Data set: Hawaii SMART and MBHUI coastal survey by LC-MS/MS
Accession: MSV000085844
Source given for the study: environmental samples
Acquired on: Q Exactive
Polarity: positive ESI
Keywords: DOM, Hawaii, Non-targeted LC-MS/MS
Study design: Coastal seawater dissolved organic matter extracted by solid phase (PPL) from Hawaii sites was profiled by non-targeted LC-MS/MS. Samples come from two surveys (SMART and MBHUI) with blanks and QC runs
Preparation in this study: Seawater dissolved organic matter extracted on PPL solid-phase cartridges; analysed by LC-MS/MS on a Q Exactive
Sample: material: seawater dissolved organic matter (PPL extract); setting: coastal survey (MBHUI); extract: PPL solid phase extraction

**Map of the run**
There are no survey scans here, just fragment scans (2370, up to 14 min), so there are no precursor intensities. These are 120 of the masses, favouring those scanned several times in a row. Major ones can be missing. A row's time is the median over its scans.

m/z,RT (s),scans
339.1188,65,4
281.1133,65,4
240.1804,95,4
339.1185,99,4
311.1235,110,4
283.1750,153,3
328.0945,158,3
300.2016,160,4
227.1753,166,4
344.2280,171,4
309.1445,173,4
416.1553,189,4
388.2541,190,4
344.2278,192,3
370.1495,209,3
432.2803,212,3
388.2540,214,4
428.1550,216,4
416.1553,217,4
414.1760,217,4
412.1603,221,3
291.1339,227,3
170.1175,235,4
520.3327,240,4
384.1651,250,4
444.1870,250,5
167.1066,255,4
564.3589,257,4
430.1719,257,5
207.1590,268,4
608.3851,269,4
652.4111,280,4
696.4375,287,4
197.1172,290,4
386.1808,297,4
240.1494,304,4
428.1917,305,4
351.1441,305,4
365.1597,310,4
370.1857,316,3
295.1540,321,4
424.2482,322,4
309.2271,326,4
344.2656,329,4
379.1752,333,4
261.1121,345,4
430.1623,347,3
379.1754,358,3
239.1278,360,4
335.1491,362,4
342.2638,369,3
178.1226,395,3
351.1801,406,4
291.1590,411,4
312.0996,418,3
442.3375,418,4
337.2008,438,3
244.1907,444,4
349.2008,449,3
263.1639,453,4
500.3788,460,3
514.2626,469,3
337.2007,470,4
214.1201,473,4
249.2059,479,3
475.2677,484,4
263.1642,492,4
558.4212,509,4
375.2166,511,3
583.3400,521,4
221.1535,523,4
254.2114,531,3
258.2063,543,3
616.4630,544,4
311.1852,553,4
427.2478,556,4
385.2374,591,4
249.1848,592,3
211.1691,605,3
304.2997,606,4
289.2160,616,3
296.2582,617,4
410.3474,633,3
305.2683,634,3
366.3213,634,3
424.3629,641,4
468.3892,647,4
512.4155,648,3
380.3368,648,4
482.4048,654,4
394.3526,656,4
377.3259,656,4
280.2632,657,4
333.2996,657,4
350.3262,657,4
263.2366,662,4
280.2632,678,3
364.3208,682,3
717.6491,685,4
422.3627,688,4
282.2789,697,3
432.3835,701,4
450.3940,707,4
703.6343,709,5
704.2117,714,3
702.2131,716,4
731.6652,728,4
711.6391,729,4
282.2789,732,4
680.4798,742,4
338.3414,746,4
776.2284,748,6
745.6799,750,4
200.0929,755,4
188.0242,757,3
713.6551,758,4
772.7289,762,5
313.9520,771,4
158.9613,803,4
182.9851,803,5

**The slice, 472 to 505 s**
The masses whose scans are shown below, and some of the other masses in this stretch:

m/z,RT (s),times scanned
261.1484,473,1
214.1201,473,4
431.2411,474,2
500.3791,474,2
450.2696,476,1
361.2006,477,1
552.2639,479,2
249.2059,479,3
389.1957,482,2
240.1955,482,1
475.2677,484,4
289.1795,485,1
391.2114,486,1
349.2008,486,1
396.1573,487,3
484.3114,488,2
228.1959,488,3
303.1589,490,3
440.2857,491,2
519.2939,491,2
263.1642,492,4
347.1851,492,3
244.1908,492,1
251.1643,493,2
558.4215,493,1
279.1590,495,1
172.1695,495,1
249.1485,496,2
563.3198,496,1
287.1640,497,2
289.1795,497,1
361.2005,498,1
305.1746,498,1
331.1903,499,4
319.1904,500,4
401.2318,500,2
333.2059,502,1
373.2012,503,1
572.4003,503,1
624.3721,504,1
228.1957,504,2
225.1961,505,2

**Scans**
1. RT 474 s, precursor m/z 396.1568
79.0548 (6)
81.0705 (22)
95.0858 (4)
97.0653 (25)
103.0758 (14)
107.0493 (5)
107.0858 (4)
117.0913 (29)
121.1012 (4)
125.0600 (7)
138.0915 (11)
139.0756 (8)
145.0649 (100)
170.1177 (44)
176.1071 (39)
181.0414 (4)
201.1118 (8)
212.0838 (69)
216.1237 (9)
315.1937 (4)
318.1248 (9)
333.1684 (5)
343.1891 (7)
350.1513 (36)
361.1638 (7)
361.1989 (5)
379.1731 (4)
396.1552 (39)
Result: Precursor loses CH2O2 to 350.1513. Fragments with one fitting formula: 170.1177 C9H16NO2+, 138.0915 C8H12NO+, 125.0600 C7H9O2+, 117.0913 C6H13O2+, 103.0758 C5H11O2+, 97.0653 C6H9O+, 81.0705 C6H9+, 79.0548 C6H7+. Formula: undetermined. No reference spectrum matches.

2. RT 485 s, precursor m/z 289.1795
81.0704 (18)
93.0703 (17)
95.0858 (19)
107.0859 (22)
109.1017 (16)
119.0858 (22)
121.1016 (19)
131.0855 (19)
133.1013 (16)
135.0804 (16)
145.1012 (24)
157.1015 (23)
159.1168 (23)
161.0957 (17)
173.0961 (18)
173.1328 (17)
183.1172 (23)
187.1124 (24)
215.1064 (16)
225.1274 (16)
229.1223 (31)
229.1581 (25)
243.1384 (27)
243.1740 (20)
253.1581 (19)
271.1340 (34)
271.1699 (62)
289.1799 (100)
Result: Ion formula C18H25O3+; adduct and structure open.
Fragment ions: 81.0704 = C6H9+; 93.0703 = C7H9+; 95.0858 = C7H11+; 107.0859 = C8H11+; 109.1017 = C8H13+; 119.0858 = C9H11+; 131.0855 = C10H11+; 135.0804 = C9H11O+; 157.1015 = C12H13+; 159.1168 = C12H15+; 161.0957 = C11H13O+; 173.0961 = C12H13O+; 173.1328 = C13H17+; 183.1172 = C14H15+; 187.1124 = C13H15O+; 215.1064 = C14H15O2+ (C4H10O lost); 225.1274 = C16H17O+; 229.1223 = C15H17O2+ (C3H8O lost); 243.1384 = C16H19O2+ (C2H6O lost); 243.1740 = C17H23O+ (CH2O2 lost); 271.1699 = C18H23O2+ (H2O lost); 289.1799 = C18H25O3+ precursor

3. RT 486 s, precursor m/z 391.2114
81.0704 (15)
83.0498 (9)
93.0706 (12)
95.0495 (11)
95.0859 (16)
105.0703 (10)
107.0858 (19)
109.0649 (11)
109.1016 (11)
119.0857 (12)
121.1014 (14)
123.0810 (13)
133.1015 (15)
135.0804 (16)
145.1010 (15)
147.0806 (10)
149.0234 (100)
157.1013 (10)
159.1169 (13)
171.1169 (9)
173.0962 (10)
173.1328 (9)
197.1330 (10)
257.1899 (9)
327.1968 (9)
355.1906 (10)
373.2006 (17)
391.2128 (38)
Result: Ion formula C22H31O6+; adduct and structure open.
Fragment ions: 81.0704 = C6H9+; 83.0498 = C5H7O+; 93.0706 = C7H9+; 95.0495 = C6H7O+; 95.0859 = C7H11+; 105.0703 = C8H9+; 107.0858 = C8H11+; 109.0649 = C7H9O+; 109.1016 = C8H13+; 119.0857 = C9H11+; 123.0810 = C8H11O+; 135.0804 = C9H11O+; 147.0806 = C10H11O+; 149.0234 = C8H5O3+; 157.1013 = C12H13+; 159.1169 = C12H15+; 171.1169 = C13H15+; 173.0962 = C12H13O+; 173.1328 = C13H17+; 197.1330 = C15H17+; 257.1899 = C18H25O+; 327.1968 = C21H27O3+ (CH2O2 + H2O lost); 355.1906 = C22H27O4+ (2 H2O lost); 373.2006 = C22H29O5+ (H2O lost); 391.2128 = C22H31O6+ precursor

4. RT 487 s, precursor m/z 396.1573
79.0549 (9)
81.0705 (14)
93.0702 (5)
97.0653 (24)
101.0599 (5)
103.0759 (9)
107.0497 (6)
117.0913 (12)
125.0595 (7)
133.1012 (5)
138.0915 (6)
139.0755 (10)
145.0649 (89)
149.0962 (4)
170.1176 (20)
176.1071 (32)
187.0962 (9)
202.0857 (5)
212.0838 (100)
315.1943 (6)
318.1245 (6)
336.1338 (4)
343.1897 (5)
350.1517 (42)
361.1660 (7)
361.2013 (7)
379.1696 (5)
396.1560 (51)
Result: Precursor loses CH2O2 to 350.1517. Fragments with one fitting formula: 170.1176 C9H16NO2+, 138.0915 C8H12NO+, 125.0595 C7H9O2+, 117.0913 C6H13O2+, 107.0497 C7H7O+, 103.0759 C5H11O2+, 97.0653 C6H9O+, 81.0705 C6H9+, 79.0549 C6H7+. Formula candidates: C20H27ClNO5+ 0.23. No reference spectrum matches.

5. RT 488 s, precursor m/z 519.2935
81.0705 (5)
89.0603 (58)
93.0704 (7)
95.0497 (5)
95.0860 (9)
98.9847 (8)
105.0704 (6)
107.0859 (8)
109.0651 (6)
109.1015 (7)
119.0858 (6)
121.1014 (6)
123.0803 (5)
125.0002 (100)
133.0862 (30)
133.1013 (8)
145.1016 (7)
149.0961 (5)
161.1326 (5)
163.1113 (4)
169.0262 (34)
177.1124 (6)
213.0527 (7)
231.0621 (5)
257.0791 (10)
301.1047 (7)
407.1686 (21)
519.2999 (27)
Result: Fragments with one fitting formula: 149.0961 C10H13O+, 119.0858 C9H11+, 109.1015 C8H13+, 109.0651 C7H9O+, 107.0859 C8H11+, 105.0704 C8H9+, 95.0860 C7H11+, 93.0704 C7H9+, 89.0603 C4H9O2+. Possible markers: 89.0603 (polyethylene glycol unit). Formula candidates: C27H44NaO8+ 0.11. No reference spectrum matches.

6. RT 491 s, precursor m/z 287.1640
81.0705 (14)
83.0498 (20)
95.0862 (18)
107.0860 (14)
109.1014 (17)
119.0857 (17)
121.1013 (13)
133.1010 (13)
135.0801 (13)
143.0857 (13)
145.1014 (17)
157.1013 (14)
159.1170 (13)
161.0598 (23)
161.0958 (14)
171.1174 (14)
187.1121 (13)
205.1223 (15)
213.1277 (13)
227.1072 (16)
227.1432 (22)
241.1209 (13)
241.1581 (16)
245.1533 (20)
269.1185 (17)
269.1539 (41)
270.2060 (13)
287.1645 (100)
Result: Ion formula C18H23O3+; adduct and structure open.
Fragment ions: 81.0705 = C6H9+; 83.0498 = C5H7O+; 95.0862 = C7H11+; 107.0860 = C8H11+; 109.1014 = C8H13+; 119.0857 = C9H11+; 135.0801 = C9H11O+; 143.0857 = C11H11+; 157.1013 = C12H13+; 159.1170 = C12H15+; 161.0598 = C10H9O2+; 161.0958 = C11H13O+; 171.1174 = C13H15+; 187.1121 = C13H15O+; 205.1223 = C13H17O2+ (C5H6O lost); 213.1277 = C15H17O+ (C3H6O2 lost); 227.1072 = C15H15O2+ (C3H8O lost); 227.1432 = C16H19O+ (C2H4O2 lost); 245.1533 = C16H21O2+ (C2H2O lost); 269.1539 = C18H21O2+ (H2O lost); 287.1645 = C18H23O3+ precursor

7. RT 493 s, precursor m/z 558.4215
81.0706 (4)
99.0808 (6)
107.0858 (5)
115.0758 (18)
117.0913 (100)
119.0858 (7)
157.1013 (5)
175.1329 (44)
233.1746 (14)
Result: Tentatively PPG (9), CC(O)COC(C)COC(C)COC(C)COC(C)COC(C)COC(C)COC(C)COC(C)CO (C27H56O10, [M+NH4]+). Likely class: Organooxygen compounds.
Fragment ions: 81.0706 = C6H9+; 99.0808 = C6H11O+; 107.0858 = C8H11+; 115.0758 = C6H11O2+; 117.0913 = C6H13O2+; 119.0858 = C9H11+; 157.1013 = C12H13+; 175.1329 = C9H19O3+; 233.1746 = C12H25O4+
Structure candidates for C27H56O10 [M+NH4]+, most likely first: PPG (9), CC(O)COC(C)COC(C)COC(C)COC(C)COC(C)COC(C)COC(C)COC(C)CO 0.64; not listed 0.36

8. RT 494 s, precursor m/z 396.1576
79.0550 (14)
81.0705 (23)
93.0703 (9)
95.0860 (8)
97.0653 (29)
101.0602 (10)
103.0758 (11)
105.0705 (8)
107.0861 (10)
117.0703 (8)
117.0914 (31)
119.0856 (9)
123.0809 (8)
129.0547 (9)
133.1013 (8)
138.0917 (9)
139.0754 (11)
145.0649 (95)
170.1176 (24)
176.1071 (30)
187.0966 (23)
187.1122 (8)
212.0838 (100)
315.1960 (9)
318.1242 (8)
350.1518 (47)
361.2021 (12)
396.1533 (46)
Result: Fragments with one fitting formula: 170.1176 C9H16NO2+, 138.0917 C8H12NO+, 129.0547 C6H9O3+, 123.0809 C8H11O+, 119.0856 C9H11+, 117.0914 C6H13O2+, 117.0703 C9H9+, 107.0861 C8H11+, 105.0705 C8H9+, 103.0758 C5H11O2+, 101.0602 C5H9O2+, 97.0653 C6H9O+, 95.0860 C7H11+, 93.0703 C7H9+, 81.0705 C6H9+. Formula candidates: C20H27ClNO5+ 0.19. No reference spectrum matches.

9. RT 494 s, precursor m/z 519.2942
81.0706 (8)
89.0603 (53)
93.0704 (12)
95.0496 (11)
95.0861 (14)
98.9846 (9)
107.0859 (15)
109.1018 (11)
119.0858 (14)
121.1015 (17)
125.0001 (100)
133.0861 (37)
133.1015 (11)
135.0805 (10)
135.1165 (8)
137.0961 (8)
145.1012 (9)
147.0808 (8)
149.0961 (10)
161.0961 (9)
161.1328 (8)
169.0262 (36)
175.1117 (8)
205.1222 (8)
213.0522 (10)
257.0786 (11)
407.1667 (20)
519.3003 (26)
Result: Fragments with one fitting formula: 161.1328 C12H17+, 149.0961 C10H13O+, 137.0961 C9H13O+, 135.0805 C9H11O+, 119.0858 C9H11+, 109.1018 C8H13+, 107.0859 C8H11+, 95.0861 C7H11+, 95.0496 C6H7O+, 93.0704 C7H9+, 89.0603 C4H9O2+, 81.0706 C6H9+. Possible markers: 89.0603 (polyethylene glycol unit). Formula: undetermined. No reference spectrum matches.

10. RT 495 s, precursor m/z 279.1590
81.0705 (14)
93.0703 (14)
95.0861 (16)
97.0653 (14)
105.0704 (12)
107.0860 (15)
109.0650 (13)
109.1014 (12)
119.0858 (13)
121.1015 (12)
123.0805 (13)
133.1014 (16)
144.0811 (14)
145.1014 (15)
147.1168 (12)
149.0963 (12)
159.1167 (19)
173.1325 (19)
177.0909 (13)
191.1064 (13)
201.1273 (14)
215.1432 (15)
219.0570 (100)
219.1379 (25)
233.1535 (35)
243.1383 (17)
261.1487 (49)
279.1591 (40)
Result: C16H23O4+; most likely C16H22O4 as [M+H]+. No structure assigned.
Fragment ions: 81.0705 = C6H9+; 93.0703 = C7H9+; 95.0861 = C7H11+; 97.0653 = C6H9O+; 105.0704 = C8H9+; 107.0860 = C8H11+; 109.0650 = C7H9O+; 109.1014 = C8H13+; 119.0858 = C9H11+; 123.0805 = C8H11O+; 147.1168 = C11H15+; 149.0963 = C10H13O+; 159.1167 = C12H15+; 173.1325 = C13H17+; 177.0909 = C11H13O2+; 191.1064 = C12H15O2+ (C4H8O2 lost); 201.1273 = C14H17O+ (C2H6O3 lost); 215.1432 = C15H19O+ (CH2O2 + H2O lost); 219.1379 = C14H19O2+ (C2H4O2 lost); 233.1535 = C15H21O2+ (CH2O2 lost); 243.1383 = C16H19O2+ (2 H2O lost); 261.1487 = C16H21O3+ (H2O lost); 279.1591 = C16H23O4+ precursor

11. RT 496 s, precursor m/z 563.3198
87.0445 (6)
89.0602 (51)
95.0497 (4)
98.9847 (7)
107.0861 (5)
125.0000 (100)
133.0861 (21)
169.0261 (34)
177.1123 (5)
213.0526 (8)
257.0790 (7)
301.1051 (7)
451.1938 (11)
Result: Fragments with one fitting formula: 89.0602 C4H9O2+, 87.0445 C4H7O2+. Possible markers: 89.0602 (polyethylene glycol unit). Formula candidates: C29H48NaO9+ 0.12. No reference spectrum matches.

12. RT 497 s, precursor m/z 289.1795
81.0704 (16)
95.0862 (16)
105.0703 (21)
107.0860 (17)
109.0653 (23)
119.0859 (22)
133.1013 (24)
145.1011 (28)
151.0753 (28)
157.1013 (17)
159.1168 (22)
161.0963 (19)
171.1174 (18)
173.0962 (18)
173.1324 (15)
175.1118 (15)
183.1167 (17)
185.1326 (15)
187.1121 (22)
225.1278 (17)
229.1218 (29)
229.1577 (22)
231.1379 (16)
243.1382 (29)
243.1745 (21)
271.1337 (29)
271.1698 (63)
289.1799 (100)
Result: Ion formula C18H25O3+; adduct and structure open.
Fragment ions: 81.0704 = C6H9+; 95.0862 = C7H11+; 105.0703 = C8H9+; 107.0860 = C8H11+; 109.0653 = C7H9O+; 119.0859 = C9H11+; 151.0753 = C9H11O2+; 157.1013 = C12H13+; 159.1168 = C12H15+; 161.0963 = C11H13O+; 171.1174 = C13H15+; 173.0962 = C12H13O+; 173.1324 = C13H17+; 175.1118 = C12H15O+; 183.1167 = C14H15+; 185.1326 = C14H17+; 187.1121 = C13H15O+; 225.1278 = C16H17O+; 229.1218 = C15H17O2+ (C3H8O lost); 231.1379 = C15H19O2+ (C3H6O lost); 243.1382 = C16H19O2+ (C2H6O lost); 243.1745 = C17H23O+ (CH2O2 lost); 271.1698 = C18H23O2+ (H2O lost); 289.1799 = C18H25O3+ precursor

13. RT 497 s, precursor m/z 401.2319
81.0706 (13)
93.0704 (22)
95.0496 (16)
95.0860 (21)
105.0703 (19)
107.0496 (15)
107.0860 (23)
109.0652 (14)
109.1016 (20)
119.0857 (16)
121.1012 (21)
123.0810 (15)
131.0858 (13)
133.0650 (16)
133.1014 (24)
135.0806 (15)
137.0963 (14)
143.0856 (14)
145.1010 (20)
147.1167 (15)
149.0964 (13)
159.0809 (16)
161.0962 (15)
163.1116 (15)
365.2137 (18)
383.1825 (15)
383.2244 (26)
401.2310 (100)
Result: Tentative composition C24H33O5+.
Fragment ions: 81.0706 = C6H9+; 93.0704 = C7H9+; 95.0496 = C6H7O+; 95.0860 = C7H11+; 105.0703 = C8H9+; 107.0496 = C7H7O+; 107.0860 = C8H11+; 109.0652 = C7H9O+; 109.1016 = C8H13+; 119.0857 = C9H11+; 123.0810 = C8H11O+; 131.0858 = C10H11+; 133.0650 = C9H9O+; 135.0806 = C9H11O+; 137.0963 = C9H13O+; 143.0856 = C11H11+; 147.1167 = C11H15+; 149.0964 = C10H13O+; 159.0809 = C11H11O+; 161.0962 = C11H13O+; 163.1116 = C11H15O+; 401.2310 = C24H33O5+ precursor

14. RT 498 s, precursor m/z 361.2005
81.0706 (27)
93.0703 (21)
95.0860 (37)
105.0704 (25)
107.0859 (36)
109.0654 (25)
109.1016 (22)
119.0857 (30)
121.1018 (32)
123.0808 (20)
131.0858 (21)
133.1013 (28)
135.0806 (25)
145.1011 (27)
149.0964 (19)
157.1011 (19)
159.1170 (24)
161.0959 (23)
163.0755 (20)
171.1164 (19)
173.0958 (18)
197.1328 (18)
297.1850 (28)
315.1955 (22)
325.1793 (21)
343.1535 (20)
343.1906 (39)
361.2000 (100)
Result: Ion formula C21H29O5+; adduct and structure open.
Fragment ions: 81.0706 = C6H9+; 93.0703 = C7H9+; 95.0860 = C7H11+; 105.0704 = C8H9+; 107.0859 = C8H11+; 109.0654 = C7H9O+; 109.1016 = C8H13+; 119.0857 = C9H11+; 123.0808 = C8H11O+; 131.0858 = C10H11+; 135.0806 = C9H11O+; 149.0964 = C10H13O+; 157.1011 = C12H13+; 159.1170 = C12H15+; 161.0959 = C11H13O+; 163.0755 = C10H11O2+; 171.1164 = C13H15+; 173.0958 = C12H13O+; 197.1328 = C15H17+; 297.1850 = C20H25O2+ (CH2O2 + H2O lost); 315.1955 = C20H27O3+ (CH2O2 lost); 343.1906 = C21H27O4+ (H2O lost); 361.2000 = C21H29O5+ precursor

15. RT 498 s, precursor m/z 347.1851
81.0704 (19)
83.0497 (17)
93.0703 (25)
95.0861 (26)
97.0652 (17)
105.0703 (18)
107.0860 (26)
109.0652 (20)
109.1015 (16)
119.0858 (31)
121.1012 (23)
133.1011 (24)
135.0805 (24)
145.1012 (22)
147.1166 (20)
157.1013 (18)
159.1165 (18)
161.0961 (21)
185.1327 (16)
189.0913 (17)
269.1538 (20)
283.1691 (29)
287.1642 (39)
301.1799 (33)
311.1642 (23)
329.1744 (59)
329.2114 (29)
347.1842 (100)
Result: Ion formula C20H27O5+; adduct and structure open.
Fragment ions: 81.0704 = C6H9+; 83.0497 = C5H7O+; 93.0703 = C7H9+; 95.0861 = C7H11+; 97.0652 = C6H9O+; 105.0703 = C8H9+; 107.0860 = C8H11+; 109.0652 = C7H9O+; 109.1015 = C8H13+; 119.0858 = C9H11+; 135.0805 = C9H11O+; 147.1166 = C11H15+; 157.1013 = C12H13+; 159.1165 = C12H15+; 161.0961 = C11H13O+; 185.1327 = C14H17+; 189.0913 = C12H13O2+; 269.1538 = C18H21O2+ (C2H6O3 lost); 283.1691 = C19H23O2+ (CH2O2 + H2O lost); 287.1642 = C18H23O3+ (C2H4O2 lost); 301.1799 = C19H25O3+ (CH2O2 lost); 311.1642 = C20H23O3+ (2 H2O lost); 329.1744 = C20H25O4+ (H2O lost); 347.1842 = C20H27O5+ precursor

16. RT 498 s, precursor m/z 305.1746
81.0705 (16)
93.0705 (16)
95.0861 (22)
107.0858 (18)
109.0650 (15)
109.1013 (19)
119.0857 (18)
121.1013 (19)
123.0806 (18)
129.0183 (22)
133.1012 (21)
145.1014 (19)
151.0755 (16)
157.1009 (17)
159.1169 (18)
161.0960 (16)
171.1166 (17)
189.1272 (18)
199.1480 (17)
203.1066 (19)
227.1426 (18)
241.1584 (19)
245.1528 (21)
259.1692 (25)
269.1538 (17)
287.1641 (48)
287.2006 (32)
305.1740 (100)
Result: Ion formula C18H25O4+; adduct and structure open.
Fragment ions: 81.0705 = C6H9+; 93.0705 = C7H9+; 95.0861 = C7H11+; 107.0858 = C8H11+; 109.0650 = C7H9O+; 109.1013 = C8H13+; 119.0857 = C9H11+; 123.0806 = C8H11O+; 129.0183 = C5H5O4+; 151.0755 = C9H11O2+; 157.1009 = C12H13+; 159.1169 = C12H15+; 161.0960 = C11H13O+; 171.1166 = C13H15+; 189.1272 = C13H17O+; 199.1480 = C15H19+; 203.1066 = C13H15O2+; 227.1426 = C16H19O+ (C2H6O3 lost); 241.1584 = C17H21O+ (CH2O2 + H2O lost); 259.1692 = C17H23O2+ (CH2O2 lost); 269.1538 = C18H21O2+ (2 H2O lost); 287.1641 = C18H23O3+ (H2O lost); 305.1740 = C18H25O4+ precursor

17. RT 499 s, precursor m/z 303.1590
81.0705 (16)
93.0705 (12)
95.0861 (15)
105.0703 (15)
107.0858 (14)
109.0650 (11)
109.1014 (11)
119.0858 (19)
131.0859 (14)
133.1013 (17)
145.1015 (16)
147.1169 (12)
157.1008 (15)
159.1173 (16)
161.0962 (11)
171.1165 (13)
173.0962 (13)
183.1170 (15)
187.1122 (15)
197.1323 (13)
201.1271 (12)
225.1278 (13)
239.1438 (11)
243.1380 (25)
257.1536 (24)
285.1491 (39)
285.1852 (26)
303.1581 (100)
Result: Ion formula C18H23O4+; adduct and structure open.
Fragment ions: 81.0705 = C6H9+; 93.0705 = C7H9+; 95.0861 = C7H11+; 105.0703 = C8H9+; 107.0858 = C8H11+; 109.0650 = C7H9O+; 109.1014 = C8H13+; 119.0858 = C9H11+; 131.0859 = C10H11+; 147.1169 = C11H15+; 157.1008 = C12H13+; 159.1173 = C12H15+; 161.0962 = C11H13O+; 171.1165 = C13H15+; 173.0962 = C12H13O+; 183.1170 = C14H15+; 187.1122 = C13H15O+; 197.1323 = C15H17+; 201.1271 = C14H17O+; 225.1278 = C16H17O+ (C2H6O3 lost); 239.1438 = C17H19O+ (CH2O2 + H2O lost); 243.1380 = C16H19O2+ (C2H4O2 lost); 257.1536 = C17H21O2+ (CH2O2 lost); 285.1491 = C18H21O3+ (H2O lost); 303.1581 = C18H23O4+ precursor

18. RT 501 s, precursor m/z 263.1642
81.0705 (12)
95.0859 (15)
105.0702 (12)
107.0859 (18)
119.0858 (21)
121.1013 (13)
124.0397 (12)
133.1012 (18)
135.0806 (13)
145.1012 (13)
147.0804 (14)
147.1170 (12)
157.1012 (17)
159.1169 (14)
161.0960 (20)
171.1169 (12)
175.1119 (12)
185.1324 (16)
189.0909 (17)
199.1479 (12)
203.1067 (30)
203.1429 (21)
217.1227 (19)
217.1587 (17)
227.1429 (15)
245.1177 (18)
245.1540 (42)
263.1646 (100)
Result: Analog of Damsin (C=C1C(=O)OC2C1CCC(C)C1CCC(=O)C12C); mass difference +14.0157, +CH2. 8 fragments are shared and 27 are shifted. So [M+H]+ of C16H22O3. The scaffold is a hypothesis.
Fragment ions: 81.0705 = C6H9+; 95.0859 = C7H11+; 105.0702 = C8H9+; 107.0859 = C8H11+; 119.0858 = C9H11+; 135.0806 = C9H11O+; 147.0804 = C10H11O+; 147.1170 = C11H15+; 157.1012 = C12H13+; 159.1169 = C12H15+; 161.0960 = C11H13O+; 171.1169 = C13H15+ (C3H8O3 lost); 175.1119 = C12H15O+ (C4H8O2 lost); 185.1324 = C14H17+ (C2H6O3 lost); 189.0909 = C12H13O2+ (C4H10O lost); 199.1479 = C15H19+ (CH2O2 + H2O lost); 203.1067 = C13H15O2+ (C3H8O lost); 203.1429 = C14H19O+ (C2H4O2 lost); 217.1587 = C15H21O+ (CH2O2 lost); 227.1429 = C16H19O+ (2 H2O lost); 245.1540 = C16H21O2+ (H2O lost); 263.1646 = C16H23O3+ precursor

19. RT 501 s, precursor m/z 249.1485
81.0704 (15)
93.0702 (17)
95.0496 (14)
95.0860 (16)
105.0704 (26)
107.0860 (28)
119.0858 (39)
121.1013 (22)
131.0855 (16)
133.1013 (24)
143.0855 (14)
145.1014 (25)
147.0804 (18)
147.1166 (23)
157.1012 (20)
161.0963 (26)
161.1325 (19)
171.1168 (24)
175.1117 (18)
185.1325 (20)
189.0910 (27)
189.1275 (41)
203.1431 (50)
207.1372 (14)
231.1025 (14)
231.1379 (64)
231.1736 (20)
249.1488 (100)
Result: C15H21O3+; most likely C15H20O3 as [M+H]+. No structure assigned. Likely class: Prenol lipids.
Fragment ions: 81.0704 = C6H9+; 93.0702 = C7H9+; 95.0496 = C6H7O+; 95.0860 = C7H11+; 105.0704 = C8H9+; 107.0860 = C8H11+; 119.0858 = C9H11+; 131.0855 = C10H11+; 143.0855 = C11H11+; 147.0804 = C10H11O+; 147.1166 = C11H15+; 157.1012 = C12H13+ (C3H8O3 lost); 161.0963 = C11H13O+ (C4H8O2 lost); 161.1325 = C12H17+ (C3H4O3 lost); 171.1168 = C13H15+ (C2H6O3 lost); 175.1117 = C12H15O+ (C3H6O2 lost); 185.1325 = C14H17+ (CH2O2 + H2O lost); 189.0910 = C12H13O2+ (C3H8O lost); 189.1275 = C13H17O+ (C2H4O2 lost); 203.1431 = C14H19O+ (CH2O2 lost); 231.1379 = C15H19O2+ (H2O lost); 249.1488 = C15H21O3+ precursor

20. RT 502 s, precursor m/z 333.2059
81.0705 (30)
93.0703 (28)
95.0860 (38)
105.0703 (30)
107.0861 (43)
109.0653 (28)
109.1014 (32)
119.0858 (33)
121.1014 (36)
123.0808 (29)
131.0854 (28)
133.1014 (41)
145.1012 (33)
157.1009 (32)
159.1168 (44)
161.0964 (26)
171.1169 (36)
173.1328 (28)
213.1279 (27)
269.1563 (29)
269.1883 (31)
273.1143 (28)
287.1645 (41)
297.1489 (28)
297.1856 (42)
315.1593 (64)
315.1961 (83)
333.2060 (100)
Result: Ion formula C20H29O4+; adduct and structure open.
Fragment ions: 81.0705 = C6H9+; 93.0703 = C7H9+; 95.0860 = C7H11+; 105.0703 = C8H9+; 107.0861 = C8H11+; 109.0653 = C7H9O+; 109.1014 = C8H13+; 119.0858 = C9H11+; 123.0808 = C8H11O+; 131.0854 = C10H11+; 157.1009 = C12H13+; 159.1168 = C12H15+; 161.0964 = C11H13O+; 171.1169 = C13H15+; 173.1328 = C13H17+; 213.1279 = C15H17O+; 287.1645 = C18H23O3+ (C2H6O lost); 297.1856 = C20H25O2+ (2 H2O lost); 315.1961 = C20H27O3+ (H2O lost); 333.2060 = C20H29O4+ precursor

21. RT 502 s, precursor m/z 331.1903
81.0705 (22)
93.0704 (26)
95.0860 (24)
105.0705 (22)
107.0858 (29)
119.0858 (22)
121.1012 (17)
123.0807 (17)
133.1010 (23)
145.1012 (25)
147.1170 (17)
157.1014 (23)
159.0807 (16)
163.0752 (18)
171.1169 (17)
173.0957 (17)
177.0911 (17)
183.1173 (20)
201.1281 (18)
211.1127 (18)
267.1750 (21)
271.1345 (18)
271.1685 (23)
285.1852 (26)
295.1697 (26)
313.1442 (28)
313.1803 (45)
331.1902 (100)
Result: Ion formula C20H27O4+; adduct and structure open.
Fragment ions: 81.0705 = C6H9+; 93.0704 = C7H9+; 95.0860 = C7H11+; 105.0705 = C8H9+; 107.0858 = C8H11+; 119.0858 = C9H11+; 123.0807 = C8H11O+; 147.1170 = C11H15+; 157.1014 = C12H13+; 159.0807 = C11H11O+; 163.0752 = C10H11O2+; 171.1169 = C13H15+; 173.0957 = C12H13O+; 177.0911 = C11H13O2+; 183.1173 = C14H15+; 201.1281 = C14H17O+; 211.1127 = C15H15O+; 267.1750 = C19H23O+ (CH2O2 + H2O lost); 285.1852 = C19H25O2+ (CH2O2 lost); 295.1697 = C20H23O2+ (2 H2O lost); 313.1803 = C20H25O3+ (H2O lost); 331.1902 = C20H27O4+ precursor

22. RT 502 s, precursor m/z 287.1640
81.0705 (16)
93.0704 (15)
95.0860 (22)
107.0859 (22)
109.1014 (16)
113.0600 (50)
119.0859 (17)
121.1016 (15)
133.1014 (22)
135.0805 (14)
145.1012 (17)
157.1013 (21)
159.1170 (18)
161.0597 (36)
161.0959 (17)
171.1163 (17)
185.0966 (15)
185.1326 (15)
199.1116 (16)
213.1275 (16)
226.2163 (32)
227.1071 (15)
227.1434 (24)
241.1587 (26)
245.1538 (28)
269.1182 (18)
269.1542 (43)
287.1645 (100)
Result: Ion formula C18H23O3+; adduct and structure open.
Fragment ions: 81.0705 = C6H9+; 93.0704 = C7H9+; 95.0860 = C7H11+; 107.0859 = C8H11+; 109.1014 = C8H13+; 113.0600 = C6H9O2+; 119.0859 = C9H11+; 135.0805 = C9H11O+; 157.1013 = C12H13+; 159.1170 = C12H15+; 161.0597 = C10H9O2+; 161.0959 = C11H13O+; 171.1163 = C13H15+; 185.0966 = C13H13O+; 185.1326 = C14H17+; 199.1116 = C14H15O+ (C4H8O2 lost); 213.1275 = C15H17O+ (C3H6O2 lost); 227.1071 = C15H15O2+ (C3H8O lost); 227.1434 = C16H19O+ (C2H4O2 lost); 241.1587 = C17H21O+ (CH2O2 lost); 245.1538 = C16H21O2+ (C2H2O lost); 269.1542 = C18H21O2+ (H2O lost); 287.1645 = C18H23O3+ precursor

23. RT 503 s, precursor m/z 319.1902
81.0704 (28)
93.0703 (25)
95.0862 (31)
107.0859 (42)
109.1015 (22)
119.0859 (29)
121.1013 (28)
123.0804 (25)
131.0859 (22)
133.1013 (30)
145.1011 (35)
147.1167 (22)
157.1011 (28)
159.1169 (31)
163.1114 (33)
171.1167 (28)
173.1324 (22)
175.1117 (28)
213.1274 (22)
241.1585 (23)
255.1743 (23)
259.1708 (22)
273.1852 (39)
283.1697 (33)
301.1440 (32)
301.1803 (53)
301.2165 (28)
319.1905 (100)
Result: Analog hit: parthenolide | C=C1C(=O)OC2C1CCC(C)=CCCC1(C)OC21 | [M+H]+ | delta +70.0419 | +C4H6O. (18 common, 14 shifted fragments) Likely C19H26O4, observed as [M+H]+. The link is tentative.
Fragment ions: 81.0704 = C6H9+; 93.0703 = C7H9+; 95.0862 = C7H11+; 107.0859 = C8H11+; 109.1015 = C8H13+; 119.0859 = C9H11+; 123.0804 = C8H11O+; 131.0859 = C10H11+; 147.1167 = C11H15+; 157.1011 = C12H13+; 159.1169 = C12H15+; 163.1114 = C11H15O+; 171.1167 = C13H15+; 175.1117 = C12H15O+; 213.1274 = C15H17O+; 241.1585 = C17H21O+ (C2H6O3 lost); 255.1743 = C18H23O+ (CH2O2 + H2O lost); 273.1852 = C18H25O2+ (CH2O2 lost); 283.1697 = C19H23O2+ (2 H2O lost); 301.1803 = C19H25O3+ (H2O lost); 319.1905 = C19H27O4+ precursor

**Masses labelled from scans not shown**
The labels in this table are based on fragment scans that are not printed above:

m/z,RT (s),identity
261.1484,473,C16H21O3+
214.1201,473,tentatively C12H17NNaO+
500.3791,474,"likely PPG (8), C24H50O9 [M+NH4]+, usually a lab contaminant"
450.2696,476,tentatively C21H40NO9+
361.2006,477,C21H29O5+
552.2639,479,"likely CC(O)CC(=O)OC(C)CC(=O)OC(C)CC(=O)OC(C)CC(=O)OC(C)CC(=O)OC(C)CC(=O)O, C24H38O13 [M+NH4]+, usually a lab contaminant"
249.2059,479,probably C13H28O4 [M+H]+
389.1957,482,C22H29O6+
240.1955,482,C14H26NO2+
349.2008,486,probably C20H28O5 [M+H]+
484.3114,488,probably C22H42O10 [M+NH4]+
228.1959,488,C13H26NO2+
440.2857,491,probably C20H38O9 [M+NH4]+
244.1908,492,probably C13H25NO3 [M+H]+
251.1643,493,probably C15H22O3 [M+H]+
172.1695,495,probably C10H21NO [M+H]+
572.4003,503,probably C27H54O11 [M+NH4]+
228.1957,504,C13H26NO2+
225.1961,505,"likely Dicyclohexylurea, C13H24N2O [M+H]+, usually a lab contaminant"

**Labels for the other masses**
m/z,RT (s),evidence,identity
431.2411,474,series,"likely an ethoxylated polymer, in a series with steps of C2H4O"
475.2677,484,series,"likely an ethoxylated polymer, in a series with steps of C2H4O"
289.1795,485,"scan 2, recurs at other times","C18H25O3+ (perhaps background, or a peak's tail)"
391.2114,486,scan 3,C22H31O6+
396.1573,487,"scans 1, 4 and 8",unknown
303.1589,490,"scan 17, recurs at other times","C18H23O4+ (perhaps background, or a peak's tail)"
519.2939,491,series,"likely an ethoxylated polymer, in a series with steps of C2H4O"
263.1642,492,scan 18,probably C16H22O3 [M+H]+
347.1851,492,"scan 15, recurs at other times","C20H27O5+ (perhaps background, or a peak's tail)"
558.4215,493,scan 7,"tentatively PPG (9), C27H56O10 [M+NH4]+, usually a lab contaminant"
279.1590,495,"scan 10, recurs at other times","probably C16H22O4 [M+H]+ (perhaps background, or a peak's tail)"
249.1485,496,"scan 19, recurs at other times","probably C15H20O3 [M+H]+ (perhaps background, or a peak's tail)"
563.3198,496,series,"likely an ethoxylated polymer, in a series with steps of C2H4O"
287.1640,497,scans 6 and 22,C18H23O3+
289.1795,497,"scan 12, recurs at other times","C18H25O3+ (perhaps background, or a peak's tail)"
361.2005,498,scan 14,C21H29O5+
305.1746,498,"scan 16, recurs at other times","C18H25O4+ (perhaps background, or a peak's tail)"
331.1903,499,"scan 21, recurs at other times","C20H27O4+ (perhaps background, or a peak's tail)"
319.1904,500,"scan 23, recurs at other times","probably C19H26O4 [M+H]+ (perhaps background, or a peak's tail)"
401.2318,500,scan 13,tentatively C24H33O5+
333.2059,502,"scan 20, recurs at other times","C20H29O4+ (perhaps background, or a peak's tail)"
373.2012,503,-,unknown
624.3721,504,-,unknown